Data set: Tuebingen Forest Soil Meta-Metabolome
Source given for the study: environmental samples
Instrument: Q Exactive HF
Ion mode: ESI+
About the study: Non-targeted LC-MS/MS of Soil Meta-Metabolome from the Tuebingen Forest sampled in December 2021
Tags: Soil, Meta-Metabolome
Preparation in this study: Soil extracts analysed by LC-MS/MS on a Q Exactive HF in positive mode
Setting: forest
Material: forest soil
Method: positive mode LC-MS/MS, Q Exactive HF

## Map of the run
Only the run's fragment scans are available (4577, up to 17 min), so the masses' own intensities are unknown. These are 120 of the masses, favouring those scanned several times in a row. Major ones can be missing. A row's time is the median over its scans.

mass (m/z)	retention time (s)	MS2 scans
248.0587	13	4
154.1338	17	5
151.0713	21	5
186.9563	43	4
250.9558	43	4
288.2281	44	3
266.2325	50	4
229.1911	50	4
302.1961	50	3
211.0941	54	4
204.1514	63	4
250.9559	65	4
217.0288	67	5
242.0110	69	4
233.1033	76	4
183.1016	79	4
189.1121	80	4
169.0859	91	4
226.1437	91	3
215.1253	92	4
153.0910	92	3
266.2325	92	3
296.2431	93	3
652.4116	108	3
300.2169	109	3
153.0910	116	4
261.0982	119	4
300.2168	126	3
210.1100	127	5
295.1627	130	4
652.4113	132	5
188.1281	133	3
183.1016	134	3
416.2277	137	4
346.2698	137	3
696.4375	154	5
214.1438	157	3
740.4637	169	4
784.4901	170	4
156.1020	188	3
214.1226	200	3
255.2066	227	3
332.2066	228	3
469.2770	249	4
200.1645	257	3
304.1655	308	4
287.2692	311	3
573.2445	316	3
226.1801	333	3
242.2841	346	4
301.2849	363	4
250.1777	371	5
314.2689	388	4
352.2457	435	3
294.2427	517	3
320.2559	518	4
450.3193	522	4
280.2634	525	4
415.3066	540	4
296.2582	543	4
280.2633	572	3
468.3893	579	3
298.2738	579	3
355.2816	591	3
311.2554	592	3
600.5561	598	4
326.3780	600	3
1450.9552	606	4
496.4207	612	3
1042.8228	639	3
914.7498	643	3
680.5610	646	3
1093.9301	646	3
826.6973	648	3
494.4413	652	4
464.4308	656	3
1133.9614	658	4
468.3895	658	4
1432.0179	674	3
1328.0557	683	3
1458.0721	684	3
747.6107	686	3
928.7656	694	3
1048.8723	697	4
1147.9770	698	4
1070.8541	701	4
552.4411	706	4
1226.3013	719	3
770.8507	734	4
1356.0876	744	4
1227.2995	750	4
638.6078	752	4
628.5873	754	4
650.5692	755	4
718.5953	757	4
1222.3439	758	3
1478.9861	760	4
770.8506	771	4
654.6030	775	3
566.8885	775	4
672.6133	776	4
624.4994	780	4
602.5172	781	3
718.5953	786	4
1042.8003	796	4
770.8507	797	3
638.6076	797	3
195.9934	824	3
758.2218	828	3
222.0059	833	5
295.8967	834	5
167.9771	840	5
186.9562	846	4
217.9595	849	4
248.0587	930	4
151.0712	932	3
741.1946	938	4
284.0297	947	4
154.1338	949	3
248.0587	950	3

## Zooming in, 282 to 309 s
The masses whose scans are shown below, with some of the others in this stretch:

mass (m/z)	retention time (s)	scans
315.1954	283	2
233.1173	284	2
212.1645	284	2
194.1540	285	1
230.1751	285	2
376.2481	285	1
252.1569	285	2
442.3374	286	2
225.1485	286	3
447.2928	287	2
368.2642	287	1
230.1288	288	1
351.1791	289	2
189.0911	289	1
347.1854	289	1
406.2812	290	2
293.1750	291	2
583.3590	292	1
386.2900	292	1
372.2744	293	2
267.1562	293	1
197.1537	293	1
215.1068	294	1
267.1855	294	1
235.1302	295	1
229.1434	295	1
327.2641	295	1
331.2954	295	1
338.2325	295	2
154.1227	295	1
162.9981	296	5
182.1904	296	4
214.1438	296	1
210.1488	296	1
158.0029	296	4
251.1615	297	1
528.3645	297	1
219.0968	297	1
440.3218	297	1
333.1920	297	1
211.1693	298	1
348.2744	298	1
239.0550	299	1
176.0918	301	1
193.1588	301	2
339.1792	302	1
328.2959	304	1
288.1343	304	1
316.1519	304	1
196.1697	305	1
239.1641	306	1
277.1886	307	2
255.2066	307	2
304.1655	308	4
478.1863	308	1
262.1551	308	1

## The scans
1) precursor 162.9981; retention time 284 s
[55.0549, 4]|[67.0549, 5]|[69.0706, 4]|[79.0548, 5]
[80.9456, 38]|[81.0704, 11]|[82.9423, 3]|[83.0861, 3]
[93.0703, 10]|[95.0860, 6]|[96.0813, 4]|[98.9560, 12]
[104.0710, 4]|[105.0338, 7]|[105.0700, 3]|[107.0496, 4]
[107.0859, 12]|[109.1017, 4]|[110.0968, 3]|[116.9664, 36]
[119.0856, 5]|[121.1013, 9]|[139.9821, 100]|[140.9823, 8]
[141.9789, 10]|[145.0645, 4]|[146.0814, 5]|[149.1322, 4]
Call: Likely inorganic or metal-containing ion. A better scan would help confirm this. Confidence 0.78.

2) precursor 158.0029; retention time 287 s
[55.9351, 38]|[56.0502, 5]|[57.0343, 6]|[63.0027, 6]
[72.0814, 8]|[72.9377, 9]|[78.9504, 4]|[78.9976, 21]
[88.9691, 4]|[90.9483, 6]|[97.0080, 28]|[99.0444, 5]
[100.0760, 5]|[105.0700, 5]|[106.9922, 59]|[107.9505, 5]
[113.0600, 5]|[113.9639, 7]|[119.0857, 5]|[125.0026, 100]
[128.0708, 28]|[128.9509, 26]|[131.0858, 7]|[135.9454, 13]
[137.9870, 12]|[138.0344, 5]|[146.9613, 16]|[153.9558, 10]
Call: Unassigned.

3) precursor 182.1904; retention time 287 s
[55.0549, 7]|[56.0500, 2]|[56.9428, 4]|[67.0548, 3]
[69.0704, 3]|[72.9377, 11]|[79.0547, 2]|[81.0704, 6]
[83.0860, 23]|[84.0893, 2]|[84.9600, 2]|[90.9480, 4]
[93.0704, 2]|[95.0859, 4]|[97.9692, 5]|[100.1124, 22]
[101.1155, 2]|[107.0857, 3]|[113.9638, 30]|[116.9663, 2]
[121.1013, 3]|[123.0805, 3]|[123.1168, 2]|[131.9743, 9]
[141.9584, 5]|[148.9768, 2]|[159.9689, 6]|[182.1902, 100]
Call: The ion is C12H24N+.

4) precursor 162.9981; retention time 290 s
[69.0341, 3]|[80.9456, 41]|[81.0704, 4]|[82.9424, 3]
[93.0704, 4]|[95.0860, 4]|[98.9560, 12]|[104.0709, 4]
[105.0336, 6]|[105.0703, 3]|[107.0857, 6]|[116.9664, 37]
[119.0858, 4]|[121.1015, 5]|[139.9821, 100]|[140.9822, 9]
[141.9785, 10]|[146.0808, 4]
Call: Likely inorganic or metal-containing ion. Confidence 0.80.

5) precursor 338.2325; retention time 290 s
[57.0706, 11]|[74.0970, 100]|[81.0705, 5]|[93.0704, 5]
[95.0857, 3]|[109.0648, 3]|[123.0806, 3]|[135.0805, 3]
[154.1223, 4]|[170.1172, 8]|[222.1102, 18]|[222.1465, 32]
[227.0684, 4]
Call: Best ion formula, uncertain: C19H32NO4+. Confidence 0.80.
Peaks:
170.1172 = C9H16NO2+
154.1223 = C9H16NO+
93.0704 = C7H9+
81.0705 = C6H9+
74.0970 = C4H12N+
57.0706 = C4H9+

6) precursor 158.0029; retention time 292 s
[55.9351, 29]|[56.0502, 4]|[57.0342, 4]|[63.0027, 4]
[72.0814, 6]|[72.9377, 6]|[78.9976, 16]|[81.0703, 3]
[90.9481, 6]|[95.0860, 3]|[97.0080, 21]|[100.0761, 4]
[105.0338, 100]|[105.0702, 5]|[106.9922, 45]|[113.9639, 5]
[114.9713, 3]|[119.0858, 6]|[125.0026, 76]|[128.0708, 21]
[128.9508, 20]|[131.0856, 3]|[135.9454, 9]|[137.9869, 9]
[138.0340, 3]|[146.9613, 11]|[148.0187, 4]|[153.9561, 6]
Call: Unassigned.

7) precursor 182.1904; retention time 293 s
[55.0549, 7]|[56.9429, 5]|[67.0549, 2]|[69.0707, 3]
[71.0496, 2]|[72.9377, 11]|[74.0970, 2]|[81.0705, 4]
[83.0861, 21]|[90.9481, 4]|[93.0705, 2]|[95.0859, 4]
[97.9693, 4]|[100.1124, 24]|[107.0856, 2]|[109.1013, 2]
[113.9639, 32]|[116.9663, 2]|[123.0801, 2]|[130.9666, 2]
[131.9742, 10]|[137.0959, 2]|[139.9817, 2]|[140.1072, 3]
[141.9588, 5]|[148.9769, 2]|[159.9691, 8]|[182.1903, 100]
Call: The ion is C12H24N+.

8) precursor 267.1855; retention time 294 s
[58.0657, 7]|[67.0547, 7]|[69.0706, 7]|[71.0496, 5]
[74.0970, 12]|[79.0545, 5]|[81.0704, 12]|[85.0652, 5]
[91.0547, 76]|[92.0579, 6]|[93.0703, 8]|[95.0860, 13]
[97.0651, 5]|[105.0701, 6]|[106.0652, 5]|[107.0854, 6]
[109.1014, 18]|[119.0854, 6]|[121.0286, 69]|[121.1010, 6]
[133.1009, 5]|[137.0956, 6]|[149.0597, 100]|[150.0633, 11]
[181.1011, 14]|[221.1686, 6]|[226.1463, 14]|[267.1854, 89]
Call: The ion is C18H23N2+. A better scan would help confirm this.

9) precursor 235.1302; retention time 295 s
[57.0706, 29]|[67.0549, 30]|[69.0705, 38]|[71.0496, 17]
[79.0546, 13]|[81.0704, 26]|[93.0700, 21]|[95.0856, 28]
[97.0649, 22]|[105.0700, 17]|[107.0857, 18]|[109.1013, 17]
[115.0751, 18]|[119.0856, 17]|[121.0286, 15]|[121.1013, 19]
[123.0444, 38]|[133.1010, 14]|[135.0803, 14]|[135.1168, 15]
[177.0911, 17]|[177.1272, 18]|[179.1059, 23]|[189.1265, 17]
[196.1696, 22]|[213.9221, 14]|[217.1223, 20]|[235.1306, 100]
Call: Best ion formula, uncertain: C12H20NaO3+. Another ion of the same compound would help confirm this. Confidence 0.66.
Peaks:
235.1306 = C12H20NaO3+ precursor
189.1265 = C11H18NaO+
177.1272 = C12H17O+
135.1168 = C10H15+
135.0803 = C9H11O+
133.1010 = C10H13+
123.0444 = C7H7O2+
121.1013 = C9H13+
119.0856 = C9H11+
115.0751 = C6H11O2+
109.1013 = C8H13+
107.0857 = C8H11+
105.0700 = C8H9+
97.0649 = C6H9O+
95.0856 = C7H11+
93.0700 = C7H9+
81.0704 = C6H9+
79.0546 = C6H7+
71.0496 = C4H7O+
69.0705 = C5H9+
67.0549 = C5H7+
57.0706 = C4H9+

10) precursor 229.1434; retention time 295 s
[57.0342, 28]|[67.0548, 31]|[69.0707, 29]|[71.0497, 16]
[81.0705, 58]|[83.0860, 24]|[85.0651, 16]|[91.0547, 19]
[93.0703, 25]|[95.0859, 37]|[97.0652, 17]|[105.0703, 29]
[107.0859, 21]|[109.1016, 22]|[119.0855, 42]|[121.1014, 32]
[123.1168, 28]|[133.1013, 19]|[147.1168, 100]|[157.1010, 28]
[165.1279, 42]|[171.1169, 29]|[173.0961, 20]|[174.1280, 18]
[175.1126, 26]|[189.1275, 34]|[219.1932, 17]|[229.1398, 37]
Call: Probably FA 12:2;O2, C12H20O4, as [M+H]+. Confidence 0.80.
Peaks:
175.1126 = C12H15O+
165.1279 = C11H17O+
157.1010 = C12H13+
147.1168 = C11H15+
133.1013 = C10H13+
123.1168 = C9H15+
121.1014 = C9H13+
119.0855 = C9H11+
109.1016 = C8H13+
107.0859 = C8H11+
105.0703 = C8H9+
97.0652 = C6H9O+
95.0859 = C7H11+
93.0703 = C7H9+
91.0547 = C7H7+
85.0651 = C5H9O+
83.0860 = C6H11+
81.0705 = C6H9+
71.0497 = C4H7O+
69.0707 = C5H9+
67.0548 = C5H7+
57.0342 = C3H5O+

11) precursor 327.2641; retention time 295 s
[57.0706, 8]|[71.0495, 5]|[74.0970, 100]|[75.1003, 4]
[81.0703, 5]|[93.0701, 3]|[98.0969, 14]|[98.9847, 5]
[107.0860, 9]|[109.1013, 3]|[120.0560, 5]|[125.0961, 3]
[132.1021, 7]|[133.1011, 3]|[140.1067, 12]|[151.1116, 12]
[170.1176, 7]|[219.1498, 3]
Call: Likely formula C18H34N2O3 ([M+H]+, ion C18H35N2O3+). Confidence 0.90.
Peaks:
170.1176 = C9H16NO2+
151.1116 = C10H15O+
140.1067 = C8H14NO+
132.1021 = C6H14NO2+
107.0860 = C8H11+
98.0969 = C6H12N+
81.0703 = C6H9+
74.0970 = C4H12N+
71.0495 = C4H7O+
57.0706 = C4H9+

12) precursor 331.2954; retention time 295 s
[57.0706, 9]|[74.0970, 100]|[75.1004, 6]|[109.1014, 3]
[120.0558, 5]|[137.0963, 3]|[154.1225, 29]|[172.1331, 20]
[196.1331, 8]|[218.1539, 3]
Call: Tentative formulas, best first: C18H39N2O3+ 0.25. Small ions: 120.0558 C6H6N3+, 74.0970 C4H12N+.

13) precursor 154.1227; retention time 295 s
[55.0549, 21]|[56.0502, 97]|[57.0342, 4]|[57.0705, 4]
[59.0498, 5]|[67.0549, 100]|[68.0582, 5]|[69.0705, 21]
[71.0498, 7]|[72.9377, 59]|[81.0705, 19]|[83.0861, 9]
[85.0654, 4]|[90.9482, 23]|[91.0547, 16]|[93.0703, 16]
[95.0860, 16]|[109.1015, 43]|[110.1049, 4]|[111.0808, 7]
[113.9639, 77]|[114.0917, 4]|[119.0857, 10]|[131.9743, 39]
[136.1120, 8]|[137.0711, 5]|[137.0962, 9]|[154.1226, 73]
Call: The ion is C9H16NO+. Confidence 0.99.
Peaks:
154.1226 = C9H16NO+ precursor
137.0962 = C9H13O+
136.1120 = C9H14N+
119.0857 = C9H11+
111.0808 = C7H11O+
109.1015 = C8H13+
95.0860 = C7H11+
93.0703 = C7H9+
91.0547 = C7H7+
83.0861 = C6H11+
81.0705 = C6H9+
71.0498 = C4H7O+
69.0705 = C5H9+
67.0549 = C5H7+
59.0498 = C3H7O+
57.0342 = C3H5O+
56.0502 = C3H6N+
55.0549 = C4H7+

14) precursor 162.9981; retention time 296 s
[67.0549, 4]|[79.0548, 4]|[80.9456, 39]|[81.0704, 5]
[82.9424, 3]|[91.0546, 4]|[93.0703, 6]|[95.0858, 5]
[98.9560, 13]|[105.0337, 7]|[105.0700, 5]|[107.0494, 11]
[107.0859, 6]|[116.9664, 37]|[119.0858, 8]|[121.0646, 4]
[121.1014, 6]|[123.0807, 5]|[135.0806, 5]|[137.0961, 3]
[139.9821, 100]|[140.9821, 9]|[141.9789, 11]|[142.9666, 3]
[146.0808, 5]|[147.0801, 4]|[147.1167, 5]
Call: Likely inorganic or metal-containing ion. Confidence 0.80.

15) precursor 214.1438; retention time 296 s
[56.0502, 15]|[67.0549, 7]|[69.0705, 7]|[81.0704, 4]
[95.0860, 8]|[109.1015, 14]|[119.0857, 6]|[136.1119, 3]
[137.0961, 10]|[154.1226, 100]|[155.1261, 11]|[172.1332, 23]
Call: The ion is C11H20NO3+. Confidence 0.99.
Peaks:
172.1332 = C9H18NO2+
154.1226 = C9H16NO+
137.0961 = C9H13O+
119.0857 = C9H11+
109.1015 = C8H13+
95.0860 = C7H11+
69.0705 = C5H9+
67.0549 = C5H7+
56.0502 = C3H6N+

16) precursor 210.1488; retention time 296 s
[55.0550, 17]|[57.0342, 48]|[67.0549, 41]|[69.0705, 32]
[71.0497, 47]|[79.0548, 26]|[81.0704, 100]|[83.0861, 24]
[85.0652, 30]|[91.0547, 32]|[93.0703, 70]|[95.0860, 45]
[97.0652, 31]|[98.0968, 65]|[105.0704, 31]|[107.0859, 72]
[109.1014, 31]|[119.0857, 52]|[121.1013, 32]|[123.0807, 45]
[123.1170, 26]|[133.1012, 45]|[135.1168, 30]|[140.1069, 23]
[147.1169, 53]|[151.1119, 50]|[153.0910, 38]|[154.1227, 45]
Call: Best ion formula, uncertain: C12H20NO2+. Confidence 0.84.
Peaks:
154.1227 = C9H16NO+
153.0910 = C9H13O2+
151.1119 = C10H15O+
147.1169 = C11H15+
140.1069 = C8H14NO+
135.1168 = C10H15+
133.1012 = C10H13+
123.1170 = C9H15+
123.0807 = C8H11O+
121.1013 = C9H13+
119.0857 = C9H11+
109.1014 = C8H13+
107.0859 = C8H11+
105.0704 = C8H9+
98.0968 = C6H12N+
97.0652 = C6H9O+
95.0860 = C7H11+
93.0703 = C7H9+
91.0547 = C7H7+
85.0652 = C5H9O+
83.0861 = C6H11+
81.0704 = C6H9+
79.0548 = C6H7+
71.0497 = C4H7O+
69.0705 = C5H9+
67.0549 = C5H7+
57.0342 = C3H5O+
55.0550 = C4H7+

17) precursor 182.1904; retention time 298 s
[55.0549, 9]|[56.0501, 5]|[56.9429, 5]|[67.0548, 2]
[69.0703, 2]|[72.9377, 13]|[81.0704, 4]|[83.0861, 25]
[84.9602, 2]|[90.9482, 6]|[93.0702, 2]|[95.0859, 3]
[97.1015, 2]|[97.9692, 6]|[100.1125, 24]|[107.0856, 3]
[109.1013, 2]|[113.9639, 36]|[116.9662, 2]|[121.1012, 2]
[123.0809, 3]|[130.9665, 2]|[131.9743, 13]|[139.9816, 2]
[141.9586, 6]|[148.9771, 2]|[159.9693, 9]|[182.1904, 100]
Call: The ion is C12H24N+.

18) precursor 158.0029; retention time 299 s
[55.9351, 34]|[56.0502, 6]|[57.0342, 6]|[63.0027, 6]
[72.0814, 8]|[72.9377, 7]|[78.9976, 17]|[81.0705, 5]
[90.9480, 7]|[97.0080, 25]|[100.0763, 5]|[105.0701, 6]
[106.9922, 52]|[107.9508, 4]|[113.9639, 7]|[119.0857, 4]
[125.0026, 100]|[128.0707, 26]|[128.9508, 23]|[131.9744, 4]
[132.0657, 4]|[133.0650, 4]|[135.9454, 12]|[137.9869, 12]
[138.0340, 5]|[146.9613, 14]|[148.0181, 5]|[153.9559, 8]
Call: Unknown.

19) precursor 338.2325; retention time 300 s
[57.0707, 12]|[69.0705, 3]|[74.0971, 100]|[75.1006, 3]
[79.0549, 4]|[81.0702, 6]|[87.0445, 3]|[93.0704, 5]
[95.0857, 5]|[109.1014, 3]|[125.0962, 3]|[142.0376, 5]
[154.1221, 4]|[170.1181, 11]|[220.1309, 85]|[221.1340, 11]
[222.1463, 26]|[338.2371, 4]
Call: Best ion formula, uncertain: C19H32NO4+. Confidence 0.57.
Peaks:
338.2371 = C19H32NO4+ precursor
170.1181 = C9H16NO2+
95.0857 = C7H11+
93.0704 = C7H9+
81.0702 = C6H9+
74.0971 = C4H12N+
57.0707 = C4H9+

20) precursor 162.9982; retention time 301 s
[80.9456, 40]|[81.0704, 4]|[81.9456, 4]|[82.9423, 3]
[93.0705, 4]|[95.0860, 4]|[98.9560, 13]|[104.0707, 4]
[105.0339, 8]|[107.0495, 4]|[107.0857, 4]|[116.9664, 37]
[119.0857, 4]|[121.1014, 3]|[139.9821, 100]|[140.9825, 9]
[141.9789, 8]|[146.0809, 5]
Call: Likely inorganic or metal-containing ion. Confidence 0.80.

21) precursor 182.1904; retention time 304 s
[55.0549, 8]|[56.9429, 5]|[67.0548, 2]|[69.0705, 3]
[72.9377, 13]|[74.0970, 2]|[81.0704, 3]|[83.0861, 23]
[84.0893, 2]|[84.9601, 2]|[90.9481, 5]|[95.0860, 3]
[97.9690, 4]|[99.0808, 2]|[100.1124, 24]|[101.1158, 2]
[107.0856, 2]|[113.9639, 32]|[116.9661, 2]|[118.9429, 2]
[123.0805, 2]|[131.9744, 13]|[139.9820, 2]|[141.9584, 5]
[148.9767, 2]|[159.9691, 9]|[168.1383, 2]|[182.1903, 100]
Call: The ion is C12H24N+.

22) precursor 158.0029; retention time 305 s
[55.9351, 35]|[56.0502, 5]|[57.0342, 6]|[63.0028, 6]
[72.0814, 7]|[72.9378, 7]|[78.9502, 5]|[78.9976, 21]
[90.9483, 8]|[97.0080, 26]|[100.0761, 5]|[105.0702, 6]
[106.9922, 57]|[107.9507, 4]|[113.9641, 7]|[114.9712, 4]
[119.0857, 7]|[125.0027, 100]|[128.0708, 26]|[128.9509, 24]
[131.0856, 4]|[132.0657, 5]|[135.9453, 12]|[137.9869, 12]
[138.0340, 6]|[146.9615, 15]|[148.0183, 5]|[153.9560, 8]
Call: Unassigned.

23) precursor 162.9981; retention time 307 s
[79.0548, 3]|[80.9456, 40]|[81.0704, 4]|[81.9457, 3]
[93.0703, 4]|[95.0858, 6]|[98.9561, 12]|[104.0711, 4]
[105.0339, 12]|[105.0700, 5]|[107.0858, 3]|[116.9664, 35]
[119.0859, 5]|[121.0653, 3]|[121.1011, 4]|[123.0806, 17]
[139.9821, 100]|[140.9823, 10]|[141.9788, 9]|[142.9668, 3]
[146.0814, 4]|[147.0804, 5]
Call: Likely inorganic or metal-containing ion. Confidence 0.80.

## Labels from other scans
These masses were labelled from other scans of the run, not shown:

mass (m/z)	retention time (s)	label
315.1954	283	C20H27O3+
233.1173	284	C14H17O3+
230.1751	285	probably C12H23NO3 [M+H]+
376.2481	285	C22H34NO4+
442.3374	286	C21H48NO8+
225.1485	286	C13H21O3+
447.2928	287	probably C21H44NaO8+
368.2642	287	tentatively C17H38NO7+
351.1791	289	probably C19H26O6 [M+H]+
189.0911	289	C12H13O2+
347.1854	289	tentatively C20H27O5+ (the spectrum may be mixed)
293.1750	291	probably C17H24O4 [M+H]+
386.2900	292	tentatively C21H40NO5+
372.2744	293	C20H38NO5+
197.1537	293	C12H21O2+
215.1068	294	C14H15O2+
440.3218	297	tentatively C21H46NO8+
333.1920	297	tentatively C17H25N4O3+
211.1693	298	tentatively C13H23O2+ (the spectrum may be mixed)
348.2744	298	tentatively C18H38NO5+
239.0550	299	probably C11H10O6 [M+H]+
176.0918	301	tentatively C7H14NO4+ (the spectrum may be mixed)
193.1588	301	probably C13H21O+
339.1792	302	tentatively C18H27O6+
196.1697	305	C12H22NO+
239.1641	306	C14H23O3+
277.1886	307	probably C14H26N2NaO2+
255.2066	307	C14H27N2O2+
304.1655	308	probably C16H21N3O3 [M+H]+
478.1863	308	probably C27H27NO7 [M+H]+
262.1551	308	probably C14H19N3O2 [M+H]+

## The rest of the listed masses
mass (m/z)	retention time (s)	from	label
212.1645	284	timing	probably [M+H-H2O]+ of the molecule that gives 230.1751 (C12H23NO3)
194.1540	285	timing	probably [M+H-2H2O]+ of the molecule that gives 230.1751 (C12H23NO3)
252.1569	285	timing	probably [M+Na]+ of the molecule that gives 230.1751 (C12H23NO3)
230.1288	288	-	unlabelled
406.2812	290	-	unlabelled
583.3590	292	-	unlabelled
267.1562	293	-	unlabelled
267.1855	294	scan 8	probably C18H23N2+
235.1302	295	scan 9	tentatively C12H20NaO3+
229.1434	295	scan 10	likely FA 12:2;O2, C12H20O4 [M+H]+
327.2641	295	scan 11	probably C18H34N2O3 [M+H]+
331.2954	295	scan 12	unlabelled
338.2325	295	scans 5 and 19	tentatively C19H32NO4+
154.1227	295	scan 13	C9H16NO+
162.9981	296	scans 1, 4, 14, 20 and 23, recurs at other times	probably an inorganic or metal-containing ion (perhaps background, or a peak's tail)
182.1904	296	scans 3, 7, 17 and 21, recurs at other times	probably C12H24N+ (perhaps background, or a peak's tail)
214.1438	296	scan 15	C11H20NO3+
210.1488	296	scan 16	tentatively C12H20NO2+
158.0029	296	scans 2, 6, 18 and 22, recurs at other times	unlabelled (perhaps background, or a peak's tail)
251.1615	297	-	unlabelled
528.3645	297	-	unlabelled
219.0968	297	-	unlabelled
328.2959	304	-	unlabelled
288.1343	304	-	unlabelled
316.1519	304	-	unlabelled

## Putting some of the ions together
- At 285 s, 4 masses probably come from one molecule, C12H23NO3: 230.1751 [M+H]+, 252.1569 [M+Na]+, 212.1645 [M+H-H2O]+ and 194.1540 [M+H-2H2O]+.